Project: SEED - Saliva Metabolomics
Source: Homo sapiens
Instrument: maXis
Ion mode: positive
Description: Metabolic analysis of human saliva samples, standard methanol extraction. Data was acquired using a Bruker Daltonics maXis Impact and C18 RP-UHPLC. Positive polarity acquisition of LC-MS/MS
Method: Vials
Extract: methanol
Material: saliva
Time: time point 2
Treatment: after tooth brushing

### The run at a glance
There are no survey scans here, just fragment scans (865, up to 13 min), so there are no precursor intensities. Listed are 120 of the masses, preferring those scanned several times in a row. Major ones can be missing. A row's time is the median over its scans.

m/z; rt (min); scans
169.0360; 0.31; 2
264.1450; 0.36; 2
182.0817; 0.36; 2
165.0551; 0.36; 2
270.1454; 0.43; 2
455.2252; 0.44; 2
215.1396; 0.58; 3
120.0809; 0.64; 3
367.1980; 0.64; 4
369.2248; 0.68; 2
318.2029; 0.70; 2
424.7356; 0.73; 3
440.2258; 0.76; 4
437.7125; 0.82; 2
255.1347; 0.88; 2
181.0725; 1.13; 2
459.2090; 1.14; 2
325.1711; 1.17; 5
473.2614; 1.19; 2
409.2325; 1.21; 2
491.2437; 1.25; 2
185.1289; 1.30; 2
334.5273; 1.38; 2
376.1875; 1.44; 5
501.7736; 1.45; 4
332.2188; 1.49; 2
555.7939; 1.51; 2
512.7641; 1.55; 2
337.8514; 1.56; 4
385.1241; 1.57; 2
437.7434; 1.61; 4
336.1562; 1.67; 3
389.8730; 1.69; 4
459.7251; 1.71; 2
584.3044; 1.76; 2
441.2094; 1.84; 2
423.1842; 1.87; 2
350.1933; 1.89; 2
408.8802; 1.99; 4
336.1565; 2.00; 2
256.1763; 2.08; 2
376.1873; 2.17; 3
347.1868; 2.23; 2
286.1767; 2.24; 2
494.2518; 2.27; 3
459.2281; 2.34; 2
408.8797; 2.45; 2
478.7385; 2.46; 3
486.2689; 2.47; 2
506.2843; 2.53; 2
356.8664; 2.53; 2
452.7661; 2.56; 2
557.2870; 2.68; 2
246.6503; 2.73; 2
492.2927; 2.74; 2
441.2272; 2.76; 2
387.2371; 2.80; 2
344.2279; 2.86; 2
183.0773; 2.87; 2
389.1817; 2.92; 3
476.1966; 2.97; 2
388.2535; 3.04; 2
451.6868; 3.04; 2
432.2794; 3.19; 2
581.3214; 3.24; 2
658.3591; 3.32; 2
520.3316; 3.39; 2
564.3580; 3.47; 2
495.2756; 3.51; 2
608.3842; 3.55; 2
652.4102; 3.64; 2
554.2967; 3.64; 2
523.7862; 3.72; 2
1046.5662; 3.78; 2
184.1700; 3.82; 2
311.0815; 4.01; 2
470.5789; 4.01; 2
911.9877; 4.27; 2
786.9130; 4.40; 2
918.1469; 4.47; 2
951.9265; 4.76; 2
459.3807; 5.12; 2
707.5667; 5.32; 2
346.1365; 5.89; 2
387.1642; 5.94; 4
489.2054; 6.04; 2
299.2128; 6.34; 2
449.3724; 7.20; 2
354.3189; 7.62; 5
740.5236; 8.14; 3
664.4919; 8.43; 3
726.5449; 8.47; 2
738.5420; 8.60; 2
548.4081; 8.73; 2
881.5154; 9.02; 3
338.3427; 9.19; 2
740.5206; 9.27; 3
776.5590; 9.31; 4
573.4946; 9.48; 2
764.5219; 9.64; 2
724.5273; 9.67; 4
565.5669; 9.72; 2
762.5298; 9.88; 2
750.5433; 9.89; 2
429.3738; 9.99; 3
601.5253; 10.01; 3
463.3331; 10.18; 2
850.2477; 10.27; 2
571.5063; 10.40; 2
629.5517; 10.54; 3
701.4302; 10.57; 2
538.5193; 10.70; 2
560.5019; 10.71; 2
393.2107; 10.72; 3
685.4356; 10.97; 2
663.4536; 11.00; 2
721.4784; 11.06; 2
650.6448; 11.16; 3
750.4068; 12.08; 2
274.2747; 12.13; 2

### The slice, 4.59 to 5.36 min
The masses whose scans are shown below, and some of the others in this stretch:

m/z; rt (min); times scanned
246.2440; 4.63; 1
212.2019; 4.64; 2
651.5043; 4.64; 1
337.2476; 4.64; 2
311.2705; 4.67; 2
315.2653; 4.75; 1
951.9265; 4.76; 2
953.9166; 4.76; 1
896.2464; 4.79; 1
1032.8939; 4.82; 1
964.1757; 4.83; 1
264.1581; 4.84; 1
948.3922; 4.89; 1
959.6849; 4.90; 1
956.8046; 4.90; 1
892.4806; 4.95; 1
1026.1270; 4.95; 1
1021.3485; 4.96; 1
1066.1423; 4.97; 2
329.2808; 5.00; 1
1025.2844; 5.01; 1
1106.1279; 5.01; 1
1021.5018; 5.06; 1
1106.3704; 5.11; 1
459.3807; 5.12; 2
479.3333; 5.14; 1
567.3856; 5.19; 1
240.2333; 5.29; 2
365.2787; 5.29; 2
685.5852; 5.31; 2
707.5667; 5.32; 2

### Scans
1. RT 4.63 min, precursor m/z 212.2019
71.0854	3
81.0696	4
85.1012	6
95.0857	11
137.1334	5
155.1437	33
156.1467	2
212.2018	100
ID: Ion formula C13H26NO+; adduct and structure open.
Peak formulas, by exact mass:
71.0854 C5H11+
81.0696 C6H9+
85.1012 C6H13+
95.0857 C7H11+
137.1334 C10H17+ (C3H9NO lost)
155.1437 C10H19O+ (C3H7N lost)
212.2018 precursor

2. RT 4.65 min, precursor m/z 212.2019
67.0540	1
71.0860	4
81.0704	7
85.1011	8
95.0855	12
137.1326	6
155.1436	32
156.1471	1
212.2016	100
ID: Ion formula C13H26NO+; adduct and structure open.
Peak formulas, by exact mass:
71.0860 C5H11+
81.0704 C6H9+
85.1011 C6H13+
95.0855 C7H11+
137.1326 C10H17+ (C3H9NO lost)
155.1436 C10H19O+ (C3H7N lost)
212.2016 precursor

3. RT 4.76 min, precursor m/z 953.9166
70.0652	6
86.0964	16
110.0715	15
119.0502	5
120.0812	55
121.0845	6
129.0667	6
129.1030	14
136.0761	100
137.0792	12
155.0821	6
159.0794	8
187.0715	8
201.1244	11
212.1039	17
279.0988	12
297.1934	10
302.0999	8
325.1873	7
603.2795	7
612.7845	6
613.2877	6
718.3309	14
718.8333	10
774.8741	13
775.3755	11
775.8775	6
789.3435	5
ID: Low-mass fragments fit 129.1030 C6H13N2O+, 120.0812 C8H10N+, 86.0964 C5H12N+, 70.0652 C4H8N+. Possible markers: 120.0812 (phenylalanine immonium), 86.0964 (leucine or isoleucine immonium).

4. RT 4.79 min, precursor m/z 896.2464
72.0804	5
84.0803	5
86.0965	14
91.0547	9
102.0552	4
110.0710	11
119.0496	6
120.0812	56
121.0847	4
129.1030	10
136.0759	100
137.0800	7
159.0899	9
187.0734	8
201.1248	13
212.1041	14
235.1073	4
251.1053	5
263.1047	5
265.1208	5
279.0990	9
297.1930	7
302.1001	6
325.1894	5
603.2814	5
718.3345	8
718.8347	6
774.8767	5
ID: Low-mass fragments fit 129.1030 C6H13N2O+, 120.0812 C8H10N+, 91.0547 C7H7+, 86.0965 C5H12N+, 84.0803 C5H10N+. Possible markers: 120.0812 (phenylalanine immonium).

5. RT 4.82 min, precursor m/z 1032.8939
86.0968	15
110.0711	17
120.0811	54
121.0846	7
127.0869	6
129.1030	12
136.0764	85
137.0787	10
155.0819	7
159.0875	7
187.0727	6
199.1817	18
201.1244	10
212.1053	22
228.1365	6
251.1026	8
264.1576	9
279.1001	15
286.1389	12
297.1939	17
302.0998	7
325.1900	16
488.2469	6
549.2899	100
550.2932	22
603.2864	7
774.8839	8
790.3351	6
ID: Ion formula probably C67H118NO6+.
Peak formulas, by exact mass:
212.1053 C11H16O4+•
279.1001 C18H15O3+
297.1939 C16H27NO4+•
325.1900 C17H27NO5+•

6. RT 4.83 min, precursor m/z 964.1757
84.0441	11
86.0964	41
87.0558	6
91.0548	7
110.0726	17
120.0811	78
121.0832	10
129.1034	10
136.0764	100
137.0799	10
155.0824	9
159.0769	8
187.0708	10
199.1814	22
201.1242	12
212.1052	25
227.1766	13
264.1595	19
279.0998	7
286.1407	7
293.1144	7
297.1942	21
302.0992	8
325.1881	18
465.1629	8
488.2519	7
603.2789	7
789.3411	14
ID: Low-mass fragments fit 136.0764 C8H10NO+, 129.1034 C6H13N2O+, 120.0811 C8H10N+, 91.0548 C7H7+, 87.0558 C3H7N2O+, 86.0964 C5H12N+, 84.0441 C4H6NO+. Possible markers: 136.0764 (tyrosine immonium), 120.0811 (phenylalanine immonium), 86.0964 (leucine or isoleucine immonium).

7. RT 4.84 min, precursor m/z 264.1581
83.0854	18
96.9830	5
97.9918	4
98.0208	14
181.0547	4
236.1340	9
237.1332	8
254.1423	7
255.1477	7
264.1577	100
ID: C13H23NNaO3+; most likely C13H23NO3 as [M+Na]+. No structure assigned. Likely class: Carboxylic acids and derivatives. Another ion of the same compound would help confirm this.
Peak formulas, by exact mass:
83.0854 C6H11+
98.0208 C2H5NNaO2+
264.1577 precursor

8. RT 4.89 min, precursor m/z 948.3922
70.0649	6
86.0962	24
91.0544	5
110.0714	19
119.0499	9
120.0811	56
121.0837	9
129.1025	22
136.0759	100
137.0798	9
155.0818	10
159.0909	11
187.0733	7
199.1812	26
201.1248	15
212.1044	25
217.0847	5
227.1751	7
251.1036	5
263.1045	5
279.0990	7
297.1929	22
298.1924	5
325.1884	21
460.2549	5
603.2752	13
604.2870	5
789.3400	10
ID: Low-mass fragments fit 120.0811 C8H10N+, 91.0544 C7H7+, 86.0962 C5H12N+, 70.0649 C4H8N+. Possible markers: 120.0811 (phenylalanine immonium), 86.0962 (leucine or isoleucine immonium).

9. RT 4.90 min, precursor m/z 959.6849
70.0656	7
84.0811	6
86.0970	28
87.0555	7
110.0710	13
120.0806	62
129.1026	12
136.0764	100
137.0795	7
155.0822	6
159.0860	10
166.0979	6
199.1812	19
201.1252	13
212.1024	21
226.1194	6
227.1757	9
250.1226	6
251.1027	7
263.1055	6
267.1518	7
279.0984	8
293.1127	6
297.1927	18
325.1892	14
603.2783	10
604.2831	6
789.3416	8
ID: Low-mass fragments fit 120.0806 C8H10N+, 87.0555 C3H7N2O+, 86.0970 C5H12N+, 84.0811 C5H10N+, 70.0656 C4H8N+. Possible markers: 120.0806 (phenylalanine immonium), 86.0970 (leucine or isoleucine immonium).

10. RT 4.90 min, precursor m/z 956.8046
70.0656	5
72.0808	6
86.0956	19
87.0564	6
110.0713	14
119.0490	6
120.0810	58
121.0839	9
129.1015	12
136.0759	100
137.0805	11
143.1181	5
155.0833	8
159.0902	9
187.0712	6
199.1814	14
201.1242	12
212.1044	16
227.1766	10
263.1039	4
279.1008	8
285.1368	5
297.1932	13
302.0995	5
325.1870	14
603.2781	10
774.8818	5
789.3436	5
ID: Low-mass fragments fit 120.0810 C8H10N+, 87.0564 C3H7N2O+, 86.0956 C5H12N+, 72.0808 C4H10N+, 70.0656 C4H8N+. Possible markers: 120.0810 (phenylalanine immonium), 86.0956 (leucine or isoleucine immonium).

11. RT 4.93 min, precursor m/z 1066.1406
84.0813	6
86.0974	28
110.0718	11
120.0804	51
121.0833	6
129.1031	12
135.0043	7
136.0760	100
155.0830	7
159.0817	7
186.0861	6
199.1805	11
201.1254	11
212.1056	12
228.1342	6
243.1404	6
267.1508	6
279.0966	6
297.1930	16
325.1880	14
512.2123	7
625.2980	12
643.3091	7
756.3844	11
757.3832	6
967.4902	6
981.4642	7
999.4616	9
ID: Low-mass fragments fit 129.1031 C6H13N2O+, 120.0804 C8H10N+, 86.0974 C5H12N+, 84.0813 C5H10N+. Possible markers: 120.0804 (phenylalanine immonium), 86.0974 (leucine or isoleucine immonium).

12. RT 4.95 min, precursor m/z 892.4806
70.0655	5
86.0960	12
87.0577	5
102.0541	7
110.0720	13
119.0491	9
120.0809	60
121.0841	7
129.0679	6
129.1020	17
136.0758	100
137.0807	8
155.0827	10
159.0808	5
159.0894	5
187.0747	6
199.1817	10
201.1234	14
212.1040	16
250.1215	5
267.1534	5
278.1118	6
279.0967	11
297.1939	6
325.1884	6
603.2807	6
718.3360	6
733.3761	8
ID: Low-mass fragments fit 120.0809 C8H10N+, 102.0541 C4H8NO2+, 86.0960 C5H12N+. Possible markers: 120.0809 (phenylalanine immonium).

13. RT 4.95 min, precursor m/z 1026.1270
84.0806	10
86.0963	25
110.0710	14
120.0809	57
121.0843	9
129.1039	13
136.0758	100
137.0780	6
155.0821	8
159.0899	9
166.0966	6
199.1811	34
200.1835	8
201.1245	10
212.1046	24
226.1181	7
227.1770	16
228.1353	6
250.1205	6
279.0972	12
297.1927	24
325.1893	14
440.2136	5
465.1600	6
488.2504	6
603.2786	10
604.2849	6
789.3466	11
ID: Low-mass fragments fit 120.0809 C8H10N+, 86.0963 C5H12N+, 84.0806 C5H10N+. Possible markers: 120.0809 (phenylalanine immonium), 86.0963 (leucine or isoleucine immonium).

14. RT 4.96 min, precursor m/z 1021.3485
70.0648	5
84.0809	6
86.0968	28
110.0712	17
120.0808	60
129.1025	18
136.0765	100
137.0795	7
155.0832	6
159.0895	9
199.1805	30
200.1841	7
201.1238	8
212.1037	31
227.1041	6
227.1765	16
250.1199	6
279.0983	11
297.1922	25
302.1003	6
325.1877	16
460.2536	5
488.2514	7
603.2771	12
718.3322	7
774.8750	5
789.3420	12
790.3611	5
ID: Low-mass fragments fit 136.0765 C8H10NO+, 120.0808 C8H10N+, 86.0968 C5H12N+, 84.0809 C5H10N+, 70.0648 C4H8N+. Possible markers: 136.0765 (tyrosine immonium), 120.0808 (phenylalanine immonium), 86.0968 (leucine or isoleucine immonium).

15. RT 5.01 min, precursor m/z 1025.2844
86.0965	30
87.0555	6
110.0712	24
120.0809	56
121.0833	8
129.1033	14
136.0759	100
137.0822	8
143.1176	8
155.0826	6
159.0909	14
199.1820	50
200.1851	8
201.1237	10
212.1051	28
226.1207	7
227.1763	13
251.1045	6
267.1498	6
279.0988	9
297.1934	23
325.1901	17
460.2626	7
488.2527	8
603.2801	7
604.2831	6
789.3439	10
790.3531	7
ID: Low-mass fragments fit 129.1033 C6H13N2O+, 120.0809 C8H10N+, 87.0555 C3H7N2O+, 86.0965 C5H12N+. Possible markers: 120.0809 (phenylalanine immonium), 86.0965 (leucine or isoleucine immonium).

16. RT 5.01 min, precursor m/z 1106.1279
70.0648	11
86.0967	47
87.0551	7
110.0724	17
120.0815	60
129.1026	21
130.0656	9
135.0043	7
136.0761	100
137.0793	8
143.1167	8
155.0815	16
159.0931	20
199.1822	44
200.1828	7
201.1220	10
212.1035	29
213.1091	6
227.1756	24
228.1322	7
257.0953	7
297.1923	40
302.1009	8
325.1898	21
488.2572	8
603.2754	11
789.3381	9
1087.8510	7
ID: Low-mass fragments fit 130.0656 C9H8N+, 120.0815 C8H10N+, 87.0551 C3H7N2O+, 86.0967 C5H12N+, 70.0648 C4H8N+. Possible markers: 120.0815 (phenylalanine immonium), 86.0967 (leucine or isoleucine immonium).

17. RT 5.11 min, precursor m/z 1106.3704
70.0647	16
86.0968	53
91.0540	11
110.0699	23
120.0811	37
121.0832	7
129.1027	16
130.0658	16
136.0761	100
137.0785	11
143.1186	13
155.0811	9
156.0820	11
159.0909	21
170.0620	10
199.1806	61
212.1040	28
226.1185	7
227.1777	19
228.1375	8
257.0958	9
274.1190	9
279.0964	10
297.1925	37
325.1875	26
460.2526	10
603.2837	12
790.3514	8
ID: Low-mass fragments fit 156.0820 C11H10N+, 143.1186 C7H15N2O+, 130.0658 C9H8N+, 120.0811 C8H10N+, 91.0540 C7H7+, 86.0968 C5H12N+, 70.0647 C4H8N+. Possible markers: 130.0658 (indole methylene), 120.0811 (phenylalanine immonium), 86.0968 (leucine or isoleucine immonium).

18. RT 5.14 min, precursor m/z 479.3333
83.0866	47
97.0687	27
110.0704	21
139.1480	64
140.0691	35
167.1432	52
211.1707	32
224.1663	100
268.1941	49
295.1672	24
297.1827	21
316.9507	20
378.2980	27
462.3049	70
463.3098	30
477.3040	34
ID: Mass differences fit NH3 to 462.3049. Low-mass fragments fit 139.1480 C10H19+, 83.0866 C6H11+.

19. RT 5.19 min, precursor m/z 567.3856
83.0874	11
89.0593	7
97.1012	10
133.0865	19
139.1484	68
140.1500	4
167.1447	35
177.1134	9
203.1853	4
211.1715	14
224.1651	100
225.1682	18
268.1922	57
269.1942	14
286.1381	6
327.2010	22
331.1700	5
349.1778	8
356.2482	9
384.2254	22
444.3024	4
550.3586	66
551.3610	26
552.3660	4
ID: Mass differences fit NH3 to 550.3586. Low-mass fragments fit 139.1484 C10H19+, 97.1012 C7H13+, 89.0593 C4H9O2+.

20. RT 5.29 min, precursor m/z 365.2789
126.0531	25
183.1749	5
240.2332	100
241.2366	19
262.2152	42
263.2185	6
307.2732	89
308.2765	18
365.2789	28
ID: [M+Na]+ of C19H38N2O3: Lauramidopropyl betaine, CCCCCCCCCCCC(=O)NCCC[N+](C)(C)CC(=O)[O-], or an isomer much like it. Likely class: Carboxylic acids and derivatives.
Peak formulas, by exact mass:
126.0531 C4H9NNaO2+
183.1749 C12H23O+
240.2332 C15H30NO+
365.2789 precursor

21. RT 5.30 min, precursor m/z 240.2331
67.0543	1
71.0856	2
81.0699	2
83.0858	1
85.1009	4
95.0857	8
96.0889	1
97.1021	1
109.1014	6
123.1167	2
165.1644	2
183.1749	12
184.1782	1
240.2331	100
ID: Ion formula probably C15H30NO+.
Peak formulas, by exact mass:
67.0543 C5H7+
71.0856 C5H11+
81.0699 C6H9+
83.0858 C6H11+
85.1009 C6H13+
95.0857 C7H11+
97.1021 C7H13+
109.1014 C8H13+
123.1167 C9H15+
165.1644 C12H21+ (C3H9NO lost)
183.1749 C12H23O+ (C3H7N lost)
240.2331 precursor

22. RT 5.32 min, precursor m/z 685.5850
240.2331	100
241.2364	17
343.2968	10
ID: Comes out with scan 20, and the two masses fit one molecule, C19H38N2O3, as [M+Na]+ there and [2M+H]+ here. That would make the ion C38H77N4O6+.
Peak formulas, by exact mass:
240.2331 C15H30NO+
343.2968 C19H39N2O3+

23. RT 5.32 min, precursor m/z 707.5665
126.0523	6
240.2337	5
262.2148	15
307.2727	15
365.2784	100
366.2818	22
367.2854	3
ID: Elutes with scan 20, and together they fit one molecule, C19H38N2O3, as [M+Na]+ there and [2M+Na]+ here. So this ion is probably C38H76N4NaO6+.
Peak formulas, by exact mass:
240.2337 C15H30NO+

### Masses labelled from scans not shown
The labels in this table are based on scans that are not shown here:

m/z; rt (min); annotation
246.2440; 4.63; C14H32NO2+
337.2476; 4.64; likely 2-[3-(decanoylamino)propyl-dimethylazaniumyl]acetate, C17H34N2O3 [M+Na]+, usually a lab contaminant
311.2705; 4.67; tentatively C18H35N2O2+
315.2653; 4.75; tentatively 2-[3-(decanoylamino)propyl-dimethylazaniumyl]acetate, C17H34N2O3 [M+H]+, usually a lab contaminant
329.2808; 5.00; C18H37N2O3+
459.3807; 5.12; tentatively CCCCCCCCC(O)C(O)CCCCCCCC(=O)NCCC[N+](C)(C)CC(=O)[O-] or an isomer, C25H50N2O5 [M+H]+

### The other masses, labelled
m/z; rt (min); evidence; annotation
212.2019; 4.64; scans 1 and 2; C13H26NO+
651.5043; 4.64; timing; probably [2M+Na]+ of the molecule that gives 337.2476 (C17H34N2O3), usually a lab contaminant
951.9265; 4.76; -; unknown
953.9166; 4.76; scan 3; unknown
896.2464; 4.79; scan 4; unknown
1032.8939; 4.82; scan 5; tentatively C67H118NO6+
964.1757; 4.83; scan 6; unknown
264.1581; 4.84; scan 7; probably C13H23NO3 [M+Na]+
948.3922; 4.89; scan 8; unknown
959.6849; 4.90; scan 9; unknown
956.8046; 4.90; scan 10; unknown
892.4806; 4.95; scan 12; unknown
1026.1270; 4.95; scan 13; unknown
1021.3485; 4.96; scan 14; unknown
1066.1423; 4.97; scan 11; unknown
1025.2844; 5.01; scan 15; unknown
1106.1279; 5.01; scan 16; unknown
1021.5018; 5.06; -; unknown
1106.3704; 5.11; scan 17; unknown
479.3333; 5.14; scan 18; unknown
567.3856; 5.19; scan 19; unknown
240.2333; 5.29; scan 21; tentatively C15H30NO+
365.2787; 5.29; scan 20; Lauramidopropyl betaine or an isomer, C19H38N2O3 [M+Na]+, usually a lab contaminant
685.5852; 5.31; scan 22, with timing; probably [2M+H]+ of the molecule that gives 365.2787 (Lauramidopropyl betaine or an isomer), usually a lab contaminant
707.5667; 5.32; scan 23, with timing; probably [2M+Na]+ of the molecule that gives 365.2787 (Lauramidopropyl betaine or an isomer), usually a lab contaminant

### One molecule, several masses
- At 4.64 min, 2 masses probably come from one molecule, likely 2-[3-(decanoylamino)propyl-dimethylazaniumyl]acetate (C17H34N2O3), usually a lab contaminant: 337.2476 [M+Na]+ and 651.5043 [2M+Na]+.
- At 5.29 min, 3 masses probably come from one molecule, Lauramidopropyl betaine or an isomer (C19H38N2O3), usually a lab contaminant: 365.2787 [M+Na]+, 685.5852 [2M+H]+ and 707.5667 [2M+Na]+.